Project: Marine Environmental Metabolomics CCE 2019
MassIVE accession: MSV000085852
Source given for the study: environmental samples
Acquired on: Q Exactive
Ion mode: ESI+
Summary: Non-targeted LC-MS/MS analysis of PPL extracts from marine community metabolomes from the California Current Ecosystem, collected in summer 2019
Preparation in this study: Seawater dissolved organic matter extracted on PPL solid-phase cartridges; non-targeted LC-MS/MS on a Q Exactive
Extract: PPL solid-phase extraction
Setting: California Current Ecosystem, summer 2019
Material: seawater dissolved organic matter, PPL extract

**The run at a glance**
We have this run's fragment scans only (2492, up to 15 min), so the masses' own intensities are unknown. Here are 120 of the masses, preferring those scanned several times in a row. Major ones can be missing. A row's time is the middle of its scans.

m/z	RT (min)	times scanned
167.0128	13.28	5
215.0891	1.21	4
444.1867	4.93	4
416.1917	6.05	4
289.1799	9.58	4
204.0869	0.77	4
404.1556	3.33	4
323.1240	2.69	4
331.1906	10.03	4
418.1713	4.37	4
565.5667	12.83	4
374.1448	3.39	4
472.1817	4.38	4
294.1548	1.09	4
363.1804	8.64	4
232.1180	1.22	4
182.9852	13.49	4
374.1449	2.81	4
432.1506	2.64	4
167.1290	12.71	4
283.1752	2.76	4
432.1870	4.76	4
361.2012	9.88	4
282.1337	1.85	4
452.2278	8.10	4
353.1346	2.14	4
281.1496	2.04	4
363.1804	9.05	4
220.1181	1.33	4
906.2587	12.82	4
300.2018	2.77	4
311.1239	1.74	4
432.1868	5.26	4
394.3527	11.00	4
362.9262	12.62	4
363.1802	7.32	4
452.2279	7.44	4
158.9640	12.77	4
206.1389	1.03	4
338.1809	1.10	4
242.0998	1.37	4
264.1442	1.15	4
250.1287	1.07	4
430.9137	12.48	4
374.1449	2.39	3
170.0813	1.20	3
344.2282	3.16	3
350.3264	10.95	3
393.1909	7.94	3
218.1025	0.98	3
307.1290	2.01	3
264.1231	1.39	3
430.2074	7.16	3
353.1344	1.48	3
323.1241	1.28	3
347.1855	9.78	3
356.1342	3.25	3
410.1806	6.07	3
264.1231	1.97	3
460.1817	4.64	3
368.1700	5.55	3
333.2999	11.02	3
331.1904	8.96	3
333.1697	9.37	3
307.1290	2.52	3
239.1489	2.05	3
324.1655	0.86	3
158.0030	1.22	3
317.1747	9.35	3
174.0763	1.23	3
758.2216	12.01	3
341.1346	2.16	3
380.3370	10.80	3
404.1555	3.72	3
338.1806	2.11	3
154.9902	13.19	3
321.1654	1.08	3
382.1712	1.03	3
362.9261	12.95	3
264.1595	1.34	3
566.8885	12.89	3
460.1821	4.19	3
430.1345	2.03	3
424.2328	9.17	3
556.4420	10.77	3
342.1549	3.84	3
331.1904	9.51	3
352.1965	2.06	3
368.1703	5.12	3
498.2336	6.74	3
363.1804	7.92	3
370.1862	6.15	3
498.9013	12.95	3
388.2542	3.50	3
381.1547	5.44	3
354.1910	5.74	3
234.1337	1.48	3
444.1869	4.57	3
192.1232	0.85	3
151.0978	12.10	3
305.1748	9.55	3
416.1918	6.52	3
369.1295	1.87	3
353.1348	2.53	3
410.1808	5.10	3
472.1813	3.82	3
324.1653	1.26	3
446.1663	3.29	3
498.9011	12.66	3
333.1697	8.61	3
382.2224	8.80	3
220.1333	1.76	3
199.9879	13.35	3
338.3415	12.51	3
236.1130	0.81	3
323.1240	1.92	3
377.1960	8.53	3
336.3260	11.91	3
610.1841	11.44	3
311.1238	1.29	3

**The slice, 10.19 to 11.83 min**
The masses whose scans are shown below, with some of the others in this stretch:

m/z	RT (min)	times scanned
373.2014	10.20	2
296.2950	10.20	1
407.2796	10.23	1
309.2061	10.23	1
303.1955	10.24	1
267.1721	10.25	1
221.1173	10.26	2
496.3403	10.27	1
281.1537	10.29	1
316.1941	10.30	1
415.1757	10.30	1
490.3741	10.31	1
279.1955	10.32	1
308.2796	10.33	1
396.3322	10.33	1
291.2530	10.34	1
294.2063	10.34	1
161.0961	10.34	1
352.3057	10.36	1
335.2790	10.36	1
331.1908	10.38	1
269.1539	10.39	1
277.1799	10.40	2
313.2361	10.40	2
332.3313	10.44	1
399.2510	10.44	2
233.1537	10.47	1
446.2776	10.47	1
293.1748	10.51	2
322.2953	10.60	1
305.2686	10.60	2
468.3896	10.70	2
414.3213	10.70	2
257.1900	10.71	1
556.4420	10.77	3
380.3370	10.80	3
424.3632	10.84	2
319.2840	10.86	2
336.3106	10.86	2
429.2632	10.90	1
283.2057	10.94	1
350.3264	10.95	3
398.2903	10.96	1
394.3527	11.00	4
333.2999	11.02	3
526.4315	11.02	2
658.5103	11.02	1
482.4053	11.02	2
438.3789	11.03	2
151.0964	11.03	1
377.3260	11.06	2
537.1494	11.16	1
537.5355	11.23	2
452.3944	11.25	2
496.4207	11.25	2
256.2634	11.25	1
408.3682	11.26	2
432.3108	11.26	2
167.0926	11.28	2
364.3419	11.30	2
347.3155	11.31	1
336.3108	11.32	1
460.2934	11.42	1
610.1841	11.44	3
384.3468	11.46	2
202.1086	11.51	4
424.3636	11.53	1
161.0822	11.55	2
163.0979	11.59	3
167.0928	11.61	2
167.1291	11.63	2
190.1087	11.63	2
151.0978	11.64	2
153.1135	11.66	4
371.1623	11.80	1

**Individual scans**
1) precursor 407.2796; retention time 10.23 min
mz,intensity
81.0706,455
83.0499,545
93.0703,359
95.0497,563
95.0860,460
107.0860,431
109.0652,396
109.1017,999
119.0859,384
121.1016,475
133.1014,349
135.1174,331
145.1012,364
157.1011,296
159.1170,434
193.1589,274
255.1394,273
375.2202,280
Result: C24H39O5+; most likely C24H38O5 as [M+H]+. No structure assigned. Estimated probability 0.84.
Peaks: 193.1589: C13H21O+; 159.1170: C12H15+; 157.1011: C12H13+; 145.1012: C11H13+; 135.1174: C10H15+; 133.1014: C10H13+; 121.1016: C9H13+; 119.0859: C9H11+; 109.1017: C8H13+; 109.0652: C7H9O+; 107.0860: C8H11+; 95.0860: C7H11+; 95.0497: C6H7O+; 93.0703: C7H9+; 83.0499: C5H7O+; 81.0706: C6H9+

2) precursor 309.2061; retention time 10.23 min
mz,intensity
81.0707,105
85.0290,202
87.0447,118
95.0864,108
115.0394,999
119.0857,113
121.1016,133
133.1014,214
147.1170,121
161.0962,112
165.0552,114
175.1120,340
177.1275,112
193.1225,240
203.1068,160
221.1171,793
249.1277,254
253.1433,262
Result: C18H29O4+; most likely C18H28O4 as [M+H]+. No structure assigned. Estimated probability 0.86.
Peaks: 253.1433: C14H21O4+; 221.1171: C13H17O3+; 193.1225: C12H17O2+; 177.1275: C12H17O+; 175.1120: C12H15O+; 165.0552: C9H9O3+; 161.0962: C11H13O+; 147.1170: C11H15+; 133.1014: C10H13+; 121.1016: C9H13+; 119.0857: C9H11+; 115.0394: C5H7O3+; 95.0864: C7H11+; 87.0447: C4H7O2+; 85.0290: C4H5O2+; 81.0707: C6H9+

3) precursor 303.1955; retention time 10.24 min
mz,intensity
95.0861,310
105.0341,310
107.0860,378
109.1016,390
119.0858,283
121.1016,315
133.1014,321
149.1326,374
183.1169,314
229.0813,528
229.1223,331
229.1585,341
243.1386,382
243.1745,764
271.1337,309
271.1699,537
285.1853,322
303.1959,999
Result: The ion is C19H27O3+. Estimated probability 1.00.
Peaks: 303.1959: C19H27O3+ (precursor); 285.1853: C19H25O2+; 271.1699: C18H23O2+; 243.1745: C17H23O+; 243.1386: C16H19O2+; 229.1585: C16H21O+; 229.1223: C15H17O2+; 183.1169: C14H15+; 149.1326: C11H17+; 133.1014: C10H13+; 121.1016: C9H13+; 119.0858: C9H11+; 109.1016: C8H13+; 107.0860: C8H11+; 105.0341: C7H5O+; 95.0861: C7H11+

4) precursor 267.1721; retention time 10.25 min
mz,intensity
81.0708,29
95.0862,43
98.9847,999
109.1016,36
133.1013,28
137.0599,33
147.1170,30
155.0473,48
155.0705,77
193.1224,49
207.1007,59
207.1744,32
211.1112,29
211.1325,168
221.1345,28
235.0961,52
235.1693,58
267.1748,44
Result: Likely Tributyl phosphate, CCCCOP(=O)(OCCCC)OCCCC (C12H27O4P, [M+H]+). Estimated probability 0.71. Likely class: Organic phosphoric acids and derivatives.
Peaks: 267.1748: C12H28O4P+ (precursor); 155.0473: C4H12O4P+; 98.9847: H4O4P+; 95.0862: C7H11+
Candidates for C12H27O4P [M+H]+, with the chance of each: Tributyl phosphate, CCCCOP(=O)(OCCCC)OCCCC 0.71; Triisobutyl phosphate, CC(C)COP(=O)(OCC(C)C)OCC(C)C 0.06; tritert-butyl phosphate, CC(C)(C)OP(=O)(OC(C)(C)C)OC(C)(C)C 0.03; something else 0.20

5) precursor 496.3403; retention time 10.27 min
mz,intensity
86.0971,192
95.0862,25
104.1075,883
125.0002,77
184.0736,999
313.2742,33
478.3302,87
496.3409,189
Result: lysophosphatidylcholine; LPC 16:0; C24H50NO7P; [M+H]+.
Peaks: 496.3409: C24H51NO7P+ (precursor); 478.3302: C24H49NO6P+; 184.0736: C5H15NO4P+; 125.0002: C2H6O4P+; 104.1075: C5H14NO+; 86.0971: C5H12N+

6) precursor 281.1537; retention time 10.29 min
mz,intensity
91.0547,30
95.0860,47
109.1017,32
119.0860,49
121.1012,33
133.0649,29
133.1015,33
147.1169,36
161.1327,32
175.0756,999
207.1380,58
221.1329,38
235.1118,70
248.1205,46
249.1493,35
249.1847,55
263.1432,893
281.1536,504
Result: The ion is C19H21O2+. Estimated probability 1.00.
Peaks: 281.1536: C19H21O2+ (precursor); 263.1432: C19H19O+; 235.1118: C17H15O+; 175.0756: C11H11O2+; 119.0860: C9H11+; 95.0860: C7H11+

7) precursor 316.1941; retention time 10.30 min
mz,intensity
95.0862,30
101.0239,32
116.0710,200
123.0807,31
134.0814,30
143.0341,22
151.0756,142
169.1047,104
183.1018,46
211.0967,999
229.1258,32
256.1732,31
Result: The ion is C16H30NO3S+. This scan alone may not settle the call. Some main peaks are unassigned, so the spectrum may be mixed.

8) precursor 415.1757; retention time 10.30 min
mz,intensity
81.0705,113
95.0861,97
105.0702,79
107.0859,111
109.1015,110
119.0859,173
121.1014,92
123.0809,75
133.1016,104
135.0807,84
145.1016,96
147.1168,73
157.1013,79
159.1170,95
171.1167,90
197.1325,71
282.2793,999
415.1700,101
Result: Tentative composition C23H27O7+. This scan alone may not settle the call. Some main peaks are unassigned, so the spectrum may be mixed.

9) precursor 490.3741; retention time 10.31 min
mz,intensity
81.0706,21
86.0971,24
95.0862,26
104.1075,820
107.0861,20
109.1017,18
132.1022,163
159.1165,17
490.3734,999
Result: [M+H]+ of C26H51NO7; a weak lead is LDGCC 16:0, CCCCCCCCCCCCCCCC(=O)OCC(O)COC(OCC[N+](C)(C)C)C(=O)[O-] or something close to it. Estimated probability 0.69.
Peaks: 490.3734: C26H52NO7+ (precursor); 132.1022: C6H14NO2+; 104.1075: C5H14NO+

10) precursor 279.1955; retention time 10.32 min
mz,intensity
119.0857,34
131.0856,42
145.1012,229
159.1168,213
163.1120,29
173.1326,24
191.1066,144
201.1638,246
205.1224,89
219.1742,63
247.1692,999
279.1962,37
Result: The ion is C17H27O3+. Estimated probability 1.00.
Peaks: 279.1962: C17H27O3+ (precursor); 247.1692: C16H23O2+; 219.1742: C15H23O+; 205.1224: C13H17O2+; 201.1638: C15H21+; 191.1066: C12H15O2+; 159.1168: C12H15+; 145.1012: C11H13+; 131.0856: C10H11+

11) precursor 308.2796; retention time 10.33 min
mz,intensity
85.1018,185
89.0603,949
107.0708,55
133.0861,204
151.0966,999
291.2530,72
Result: [M+NH4]+ of C16H34O4; a weak lead is 2-[2-(2-decoxyethoxy)ethoxy]ethanol, CCCCCCCCCCOCCOCCOCCO or something close to it. Estimated probability 0.56. Likely class: Organooxygen compounds.
Peaks: 291.2530: C16H35O4+; 151.0966: C6H15O4+; 107.0708: C4H11O3+; 85.1018: C6H13+

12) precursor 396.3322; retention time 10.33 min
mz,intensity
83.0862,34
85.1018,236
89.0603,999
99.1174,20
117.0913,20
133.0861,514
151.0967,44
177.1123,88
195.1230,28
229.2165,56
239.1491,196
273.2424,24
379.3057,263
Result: [M+NH4]+ of C20H42O6; a weak lead is 2-[2-[2-[2-(2-decoxyethoxy)ethoxy]ethoxy]ethoxy]ethanol, CCCCCCCCCCOCCOCCOCCOCCOCCO or something close to it. Estimated probability 0.52. Likely class: Organooxygen compounds.
Peaks: 379.3057: C20H43O6+; 239.1491: C10H23O6+; 177.1123: C8H17O4+; 151.0967: C6H15O4+; 133.0861: C6H13O3+; 89.0603: C4H9O2+; 85.1018: C6H13+

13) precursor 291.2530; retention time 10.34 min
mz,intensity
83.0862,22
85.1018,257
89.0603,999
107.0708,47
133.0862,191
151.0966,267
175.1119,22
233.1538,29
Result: Appears at about the same time as scan 11, and together they fit one molecule, C16H34O4, as [M+NH4]+ there and [M+H]+ here. So this ion is probably C16H35O4+.
Peaks: 151.0966: C6H15O4+; 107.0708: C4H11O3+; 85.1018: C6H13+

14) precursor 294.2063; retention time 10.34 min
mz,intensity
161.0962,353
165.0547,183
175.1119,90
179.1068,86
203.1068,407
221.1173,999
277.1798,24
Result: The ion is C17H28NO3+. Estimated probability 1.00. Likely class: Benzene and substituted derivatives.
Peaks: 221.1173: C13H17O3+; 179.1068: C11H15O2+; 175.1119: C12H15O+; 165.0547: C9H9O3+; 161.0962: C11H13O+

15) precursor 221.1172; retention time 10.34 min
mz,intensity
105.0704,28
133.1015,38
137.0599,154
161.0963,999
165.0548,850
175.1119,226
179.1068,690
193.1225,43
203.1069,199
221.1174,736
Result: The ion is C13H17O3+. Estimated probability 1.00.
Peaks: 221.1174: C13H17O3+ (precursor); 203.1069: C13H15O2+; 193.1225: C12H17O2+; 179.1068: C11H15O2+; 175.1119: C12H15O+; 165.0548: C9H9O3+; 161.0963: C11H13O+; 137.0599: C8H9O2+

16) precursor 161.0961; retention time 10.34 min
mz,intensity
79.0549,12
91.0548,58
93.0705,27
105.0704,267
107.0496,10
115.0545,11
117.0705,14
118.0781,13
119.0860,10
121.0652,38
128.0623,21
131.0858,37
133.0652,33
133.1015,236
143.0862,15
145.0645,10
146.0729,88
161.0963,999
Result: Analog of 4-Phenyl-3-buten-2-one (CC(=O)C=Cc1ccccc1); mass difference +14.0157, +CH2. Formula C11H12O, [M+H]+. Likely change: one more CH2 (methylated form or homolog). The scaffold is a hypothesis.
Peaks: 161.0963: C11H13O+ (precursor); 146.0729: C10H10O+•; 145.0645: C10H9O+; 143.0862: C11H11+; 133.1015: C10H13+; 131.0858: C10H11+; 121.0652: C8H9O+; 119.0860: C9H11+; 117.0705: C9H9+; 115.0545: C9H7+; 107.0496: C7H7O+; 105.0704: C8H9+; 93.0705: C7H9+; 91.0548: C7H7+; 79.0549: C6H7+

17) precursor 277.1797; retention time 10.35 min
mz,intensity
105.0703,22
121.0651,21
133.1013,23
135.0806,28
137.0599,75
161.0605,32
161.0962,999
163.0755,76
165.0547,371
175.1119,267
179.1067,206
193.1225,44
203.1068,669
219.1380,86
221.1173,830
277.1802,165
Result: The ion is C17H25O3+. Estimated probability 1.00.
Peaks: 277.1802: C17H25O3+ (precursor); 221.1173: C13H17O3+; 219.1380: C14H19O2+; 203.1068: C13H15O2+; 193.1225: C12H17O2+; 179.1067: C11H15O2+; 175.1119: C12H15O+; 165.0547: C9H9O3+; 163.0755: C10H11O2+; 161.0962: C11H13O+; 137.0599: C8H9O2+

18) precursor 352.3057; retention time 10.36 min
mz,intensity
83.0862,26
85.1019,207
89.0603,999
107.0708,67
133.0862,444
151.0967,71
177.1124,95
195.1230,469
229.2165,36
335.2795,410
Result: C18H42NO5+; most likely C18H38O5 as [M+NH4]+. No structure assigned. Estimated probability 0.99. Likely class: Organooxygen compounds.
Peaks: 335.2795: C18H39O5+; 195.1230: C8H19O5+; 151.0967: C6H15O4+; 107.0708: C4H11O3+; 85.1019: C6H13+
Candidates for C18H38O5 [M+NH4]+, with the chance of each: 2-[2-[2-(2-decoxyethoxy)ethoxy]ethoxy]ethanol, CCCCCCCCCCOCCOCCOCCOCCO 0.37; 2-[2-[2-[2-(8-methylnonoxy)ethoxy]ethoxy]ethoxy]ethanol, CC(C)CCCCCCCOCCOCCOCCOCCO 0.05; something else 0.58

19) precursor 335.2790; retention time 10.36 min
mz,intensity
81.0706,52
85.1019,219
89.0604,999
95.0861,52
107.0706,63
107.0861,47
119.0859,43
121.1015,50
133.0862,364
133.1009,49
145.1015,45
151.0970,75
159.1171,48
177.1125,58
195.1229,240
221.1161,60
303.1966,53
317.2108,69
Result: Elutes with scan 18, and the two masses fit one molecule, C18H38O5, as [M+NH4]+ there and [M+H]+ here. The ion is then C18H39O5+.
Peaks: 195.1229: C8H19O5+; 159.1171: C12H15+; 151.0970: C6H15O4+; 145.1015: C11H13+; 133.1009: C10H13+; 121.1015: C9H13+; 119.0859: C9H11+; 107.0861: C8H11+; 107.0706: C4H11O3+; 95.0861: C7H11+; 85.1019: C6H13+; 81.0706: C6H9+

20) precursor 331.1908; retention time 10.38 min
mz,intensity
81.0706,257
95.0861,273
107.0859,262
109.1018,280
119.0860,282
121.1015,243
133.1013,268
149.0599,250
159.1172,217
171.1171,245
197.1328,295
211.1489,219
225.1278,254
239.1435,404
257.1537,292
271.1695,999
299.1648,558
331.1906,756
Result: The ion is C20H27O4+. Estimated probability 1.00.
Peaks: 331.1906: C20H27O4+ (precursor); 299.1648: C19H23O3+; 271.1695: C18H23O2+; 257.1537: C17H21O2+; 239.1435: C17H19O+; 225.1278: C16H17O+; 211.1489: C16H19+; 197.1328: C15H17+; 171.1171: C13H15+; 159.1172: C12H15+; 149.0599: C9H9O2+; 133.1013: C10H13+; 121.1015: C9H13+; 119.0860: C9H11+; 109.1018: C8H13+; 107.0859: C8H11+; 95.0861: C7H11+; 81.0706: C6H9+

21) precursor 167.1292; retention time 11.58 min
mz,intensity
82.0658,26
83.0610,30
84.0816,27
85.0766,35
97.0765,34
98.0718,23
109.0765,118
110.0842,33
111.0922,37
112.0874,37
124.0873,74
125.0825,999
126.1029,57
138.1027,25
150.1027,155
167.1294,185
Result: C8H15N4+; most likely C8H14N4 as [M+H]+. No structure assigned. Estimated probability 0.89.
Peaks: 167.1294: C8H15N4+ (precursor); 150.1027: C8H12N3+; 126.1029: C6H12N3+; 125.0825: C5H9N4+; 124.0873: C6H10N3+; 109.0765: C6H9N2+

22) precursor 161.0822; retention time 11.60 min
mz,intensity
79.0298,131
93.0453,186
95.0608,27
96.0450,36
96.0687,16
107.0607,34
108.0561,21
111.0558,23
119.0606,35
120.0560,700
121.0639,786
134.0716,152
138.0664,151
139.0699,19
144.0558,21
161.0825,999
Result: The ion is C8H9N4+. Estimated probability 1.00.
Peaks: 161.0825: C8H9N4+ (precursor); 134.0716: C7H8N3+; 121.0639: C6H7N3+•; 120.0560: C6H6N3+; 119.0606: C7H7N2+; 107.0607: C6H7N2+; 93.0453: C5H5N2+; 79.0298: C4H3N2+

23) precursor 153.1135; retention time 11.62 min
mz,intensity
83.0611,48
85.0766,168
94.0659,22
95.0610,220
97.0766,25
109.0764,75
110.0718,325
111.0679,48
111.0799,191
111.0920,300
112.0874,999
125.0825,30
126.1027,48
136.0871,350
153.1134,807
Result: The ion is C7H13N4+. Estimated probability 1.00.
Peaks: 153.1134: C7H13N4+ (precursor); 136.0871: C7H10N3+; 126.1027: C6H12N3+; 112.0874: C5H10N3+; 111.0920: C6H11N2+; 110.0718: C5H8N3+; 109.0764: C6H9N2+; 95.0610: C5H7N2+; 85.0766: C4H9N2+; 83.0611: C4H7N2+

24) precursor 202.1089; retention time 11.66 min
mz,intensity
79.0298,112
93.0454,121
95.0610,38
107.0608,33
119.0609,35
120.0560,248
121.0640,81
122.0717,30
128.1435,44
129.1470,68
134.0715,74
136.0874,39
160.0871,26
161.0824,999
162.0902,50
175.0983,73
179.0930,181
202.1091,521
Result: The ion is C10H12N5+. Estimated probability 0.99.
Peaks: 202.1091: C10H12N5+ (precursor); 175.0983: C9H11N4+; 161.0824: C8H9N4+; 134.0715: C7H8N3+; 120.0560: C6H6N3+; 93.0454: C5H5N2+; 79.0298: C4H3N2+

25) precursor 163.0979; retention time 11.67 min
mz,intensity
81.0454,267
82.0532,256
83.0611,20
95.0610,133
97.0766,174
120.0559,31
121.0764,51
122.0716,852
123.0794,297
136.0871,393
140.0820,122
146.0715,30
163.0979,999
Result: The ion is C8H11N4+. Estimated probability 1.00.
Peaks: 163.0979: C8H11N4+ (precursor); 136.0871: C7H10N3+; 123.0794: C6H9N3+•; 122.0716: C6H8N3+; 121.0764: C7H9N2+; 97.0766: C5H9N2+; 95.0610: C5H7N2+; 81.0454: C4H5N2+

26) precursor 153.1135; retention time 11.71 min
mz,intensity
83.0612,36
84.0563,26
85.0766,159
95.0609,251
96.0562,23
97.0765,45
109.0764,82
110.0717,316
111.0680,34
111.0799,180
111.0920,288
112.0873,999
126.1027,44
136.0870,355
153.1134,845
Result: The ion is C7H13N4+. Estimated probability 1.00.
Peaks: 153.1134: C7H13N4+ (precursor); 136.0870: C7H10N3+; 126.1027: C6H12N3+; 112.0873: C5H10N3+; 111.0920: C6H11N2+; 110.0717: C5H8N3+; 109.0764: C6H9N2+; 97.0765: C5H9N2+; 95.0609: C5H7N2+; 85.0766: C4H9N2+

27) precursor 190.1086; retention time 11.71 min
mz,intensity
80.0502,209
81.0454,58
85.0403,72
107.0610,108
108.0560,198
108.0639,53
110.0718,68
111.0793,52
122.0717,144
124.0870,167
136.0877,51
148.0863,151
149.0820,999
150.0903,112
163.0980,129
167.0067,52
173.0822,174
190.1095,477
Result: The ion is C9H12N5+. Estimated probability 0.99.
Peaks: 190.1095: C9H12N5+ (precursor); 173.0822: C9H9N4+; 163.0980: C8H11N4+; 150.0903: C7H10N4+•; 149.0820: C7H9N4+; 136.0877: C7H10N3+; 124.0870: C6H10N3+; 122.0717: C6H8N3+; 110.0718: C5H8N3+; 108.0560: C5H6N3+; 107.0610: C6H7N2+; 81.0454: C4H5N2+; 80.0502: C5H6N+

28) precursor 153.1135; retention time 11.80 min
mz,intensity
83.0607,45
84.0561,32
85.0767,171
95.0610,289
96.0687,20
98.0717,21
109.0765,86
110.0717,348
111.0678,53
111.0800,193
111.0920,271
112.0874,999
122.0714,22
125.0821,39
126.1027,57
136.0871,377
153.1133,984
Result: The ion is C7H13N4+. Estimated probability 1.00.
Peaks: 153.1133: C7H13N4+ (precursor); 136.0871: C7H10N3+; 126.1027: C6H12N3+; 112.0874: C5H10N3+; 111.0920: C6H11N2+; 111.0678: C4H7N4+; 110.0717: C5H8N3+; 109.0765: C6H9N2+; 95.0610: C5H7N2+; 85.0767: C4H9N2+; 83.0607: C4H7N2+

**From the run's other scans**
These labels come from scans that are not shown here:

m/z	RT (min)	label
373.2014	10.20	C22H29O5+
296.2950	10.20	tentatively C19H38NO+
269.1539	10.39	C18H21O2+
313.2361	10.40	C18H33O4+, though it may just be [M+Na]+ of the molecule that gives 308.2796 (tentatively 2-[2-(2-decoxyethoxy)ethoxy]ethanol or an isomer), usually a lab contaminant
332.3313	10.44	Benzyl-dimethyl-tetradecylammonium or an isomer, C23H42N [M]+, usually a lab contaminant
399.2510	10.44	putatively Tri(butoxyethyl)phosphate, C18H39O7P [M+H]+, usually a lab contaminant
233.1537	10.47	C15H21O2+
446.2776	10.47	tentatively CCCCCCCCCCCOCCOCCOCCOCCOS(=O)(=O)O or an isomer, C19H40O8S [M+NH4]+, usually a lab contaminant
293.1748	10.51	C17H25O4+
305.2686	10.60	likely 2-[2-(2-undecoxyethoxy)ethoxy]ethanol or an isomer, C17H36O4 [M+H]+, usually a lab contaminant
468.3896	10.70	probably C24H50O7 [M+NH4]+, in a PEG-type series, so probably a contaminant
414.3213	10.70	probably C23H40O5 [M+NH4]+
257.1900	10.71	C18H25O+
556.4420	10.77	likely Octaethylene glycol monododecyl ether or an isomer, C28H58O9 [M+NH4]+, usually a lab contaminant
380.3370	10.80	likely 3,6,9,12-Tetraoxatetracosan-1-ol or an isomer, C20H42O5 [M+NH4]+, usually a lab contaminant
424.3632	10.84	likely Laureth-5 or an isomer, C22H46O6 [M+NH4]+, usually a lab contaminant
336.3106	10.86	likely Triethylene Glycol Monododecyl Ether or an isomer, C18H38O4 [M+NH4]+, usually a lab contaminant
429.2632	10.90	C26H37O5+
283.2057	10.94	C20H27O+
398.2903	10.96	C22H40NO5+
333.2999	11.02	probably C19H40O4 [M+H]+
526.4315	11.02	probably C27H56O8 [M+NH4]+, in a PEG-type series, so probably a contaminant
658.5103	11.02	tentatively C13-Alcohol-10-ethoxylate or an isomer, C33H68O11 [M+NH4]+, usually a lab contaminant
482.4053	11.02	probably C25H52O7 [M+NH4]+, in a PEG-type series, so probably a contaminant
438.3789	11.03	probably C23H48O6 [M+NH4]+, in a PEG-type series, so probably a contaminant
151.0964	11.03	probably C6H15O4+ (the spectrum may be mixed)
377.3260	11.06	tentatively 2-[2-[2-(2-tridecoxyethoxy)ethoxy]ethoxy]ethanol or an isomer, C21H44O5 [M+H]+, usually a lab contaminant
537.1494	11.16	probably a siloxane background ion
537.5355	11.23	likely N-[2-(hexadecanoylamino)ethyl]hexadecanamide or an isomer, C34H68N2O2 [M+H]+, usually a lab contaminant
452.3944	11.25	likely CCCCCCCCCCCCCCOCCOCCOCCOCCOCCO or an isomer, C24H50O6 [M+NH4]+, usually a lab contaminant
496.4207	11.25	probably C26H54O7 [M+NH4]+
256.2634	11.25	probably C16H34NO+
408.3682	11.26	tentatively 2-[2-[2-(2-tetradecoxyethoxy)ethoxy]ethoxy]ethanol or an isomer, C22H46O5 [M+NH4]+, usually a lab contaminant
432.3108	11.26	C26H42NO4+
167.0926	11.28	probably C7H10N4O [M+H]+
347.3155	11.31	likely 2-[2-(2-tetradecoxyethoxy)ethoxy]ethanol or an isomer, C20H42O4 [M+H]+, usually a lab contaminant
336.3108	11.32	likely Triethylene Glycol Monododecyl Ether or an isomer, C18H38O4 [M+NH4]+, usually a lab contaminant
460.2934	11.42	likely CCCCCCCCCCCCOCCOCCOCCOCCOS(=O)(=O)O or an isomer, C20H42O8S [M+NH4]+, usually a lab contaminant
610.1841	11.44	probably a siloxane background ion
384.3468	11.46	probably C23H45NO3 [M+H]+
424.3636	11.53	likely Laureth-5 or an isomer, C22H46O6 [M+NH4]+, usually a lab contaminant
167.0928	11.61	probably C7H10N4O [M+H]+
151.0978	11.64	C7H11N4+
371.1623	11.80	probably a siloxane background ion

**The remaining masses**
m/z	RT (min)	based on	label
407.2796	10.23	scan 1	probably C24H38O5 [M+H]+
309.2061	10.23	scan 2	probably C18H28O4 [M+H]+
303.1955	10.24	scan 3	C19H27O3+
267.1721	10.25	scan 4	likely Tributyl phosphate, C12H27O4P [M+H]+, usually a lab contaminant
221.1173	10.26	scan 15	C13H17O3+
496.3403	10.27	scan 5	LPC 16:0, C24H50NO7P [M+H]+
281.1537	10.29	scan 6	C19H21O2+
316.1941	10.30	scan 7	probably C16H30NO3S+ (the spectrum may be mixed)
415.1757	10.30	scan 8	tentatively C23H27O7+ (the spectrum may be mixed)
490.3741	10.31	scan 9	tentatively LDGCC 16:0 or an isomer, C26H51NO7 [M+H]+
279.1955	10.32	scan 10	C17H27O3+
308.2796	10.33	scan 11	tentatively 2-[2-(2-decoxyethoxy)ethoxy]ethanol or an isomer, C16H34O4 [M+NH4]+, usually a lab contaminant
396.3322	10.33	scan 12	tentatively 2-[2-[2-[2-(2-decoxyethoxy)ethoxy]ethoxy]ethoxy]ethanol or an isomer, C20H42O6 [M+NH4]+, usually a lab contaminant
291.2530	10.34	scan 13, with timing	probably [M+H]+ of the molecule that gives 308.2796 (tentatively 2-[2-(2-decoxyethoxy)ethoxy]ethanol or an isomer), usually a lab contaminant
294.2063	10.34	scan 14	C17H28NO3+
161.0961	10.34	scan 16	probably C11H12O [M+H]+
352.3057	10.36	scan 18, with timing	probably [M+NH4]+ of the molecule that gives 335.2790 (C18H38O5)
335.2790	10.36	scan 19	probably C18H38O5 [M+H]+
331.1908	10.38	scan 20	C20H27O4+
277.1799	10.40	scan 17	C17H25O3+
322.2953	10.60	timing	probably [M+NH4]+ of the molecule that gives 305.2686 (likely 2-[2-(2-undecoxyethoxy)ethoxy]ethanol or an isomer), usually a lab contaminant
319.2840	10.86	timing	probably [M+H]+ of the molecule that gives 336.3106 (likely Triethylene Glycol Monododecyl Ether or an isomer), usually a lab contaminant
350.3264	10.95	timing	probably [M+NH4]+ of the molecule that gives 333.2999 (C19H40O4)
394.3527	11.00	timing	probably [M+NH4]+ of the molecule that gives 377.3260 (C21H44O5), usually a lab contaminant
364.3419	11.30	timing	probably [M+NH4]+ of the molecule that gives 347.3155 (likely 2-[2-(2-tetradecoxyethoxy)ethoxy]ethanol or an isomer), usually a lab contaminant
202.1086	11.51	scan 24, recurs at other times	C10H12N5+ (perhaps background, or a peak's tail)
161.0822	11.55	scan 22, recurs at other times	C8H9N4+ (perhaps background, or a peak's tail)
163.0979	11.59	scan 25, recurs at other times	C8H11N4+ (perhaps background, or a peak's tail)
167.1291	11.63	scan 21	probably C8H14N4 [M+H]+
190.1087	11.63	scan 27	C9H12N5+
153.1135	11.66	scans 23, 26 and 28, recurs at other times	C7H13N4+ (perhaps background, or a peak's tail)

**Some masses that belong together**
- At 10.33 min, 2 masses probably come from one molecule, tentatively 2-[2-(2-decoxyethoxy)ethoxy]ethanol or an isomer (C16H34O4), usually a lab contaminant: 308.2796 [M+NH4]+ and 291.2530 [M+H]+.
- At 10.36 min, 2 masses probably come from one molecule, C18H38O5: 335.2790 [M+H]+ and 352.3057 [M+NH4]+.
- At 10.60 min, 2 masses probably come from one molecule, likely 2-[2-(2-undecoxyethoxy)ethoxy]ethanol or an isomer (C17H36O4), usually a lab contaminant: 305.2686 [M+H]+ and 322.2953 [M+NH4]+.
- At 10.86 min, 2 masses probably come from one molecule, likely Triethylene Glycol Monododecyl Ether or an isomer (C18H38O4), usually a lab contaminant: 336.3106 [M+NH4]+ and 319.2840 [M+H]+.
- At 11.02 min, 2 masses probably come from one molecule, C19H40O4: 333.2999 [M+H]+ and 350.3264 [M+NH4]+.
- At 11.06 min, 2 masses probably come from one molecule, tentatively 2-[2-[2-(2-tridecoxyethoxy)ethoxy]ethoxy]ethanol or an isomer (C21H44O5), usually a lab contaminant: 377.3260 [M+H]+ and 394.3527 [M+NH4]+.
- At 11.31 min, 2 masses probably come from one molecule, likely 2-[2-(2-tetradecoxyethoxy)ethoxy]ethanol or an isomer (C20H42O4), usually a lab contaminant: 347.3155 [M+H]+ and 364.3419 [M+NH4]+.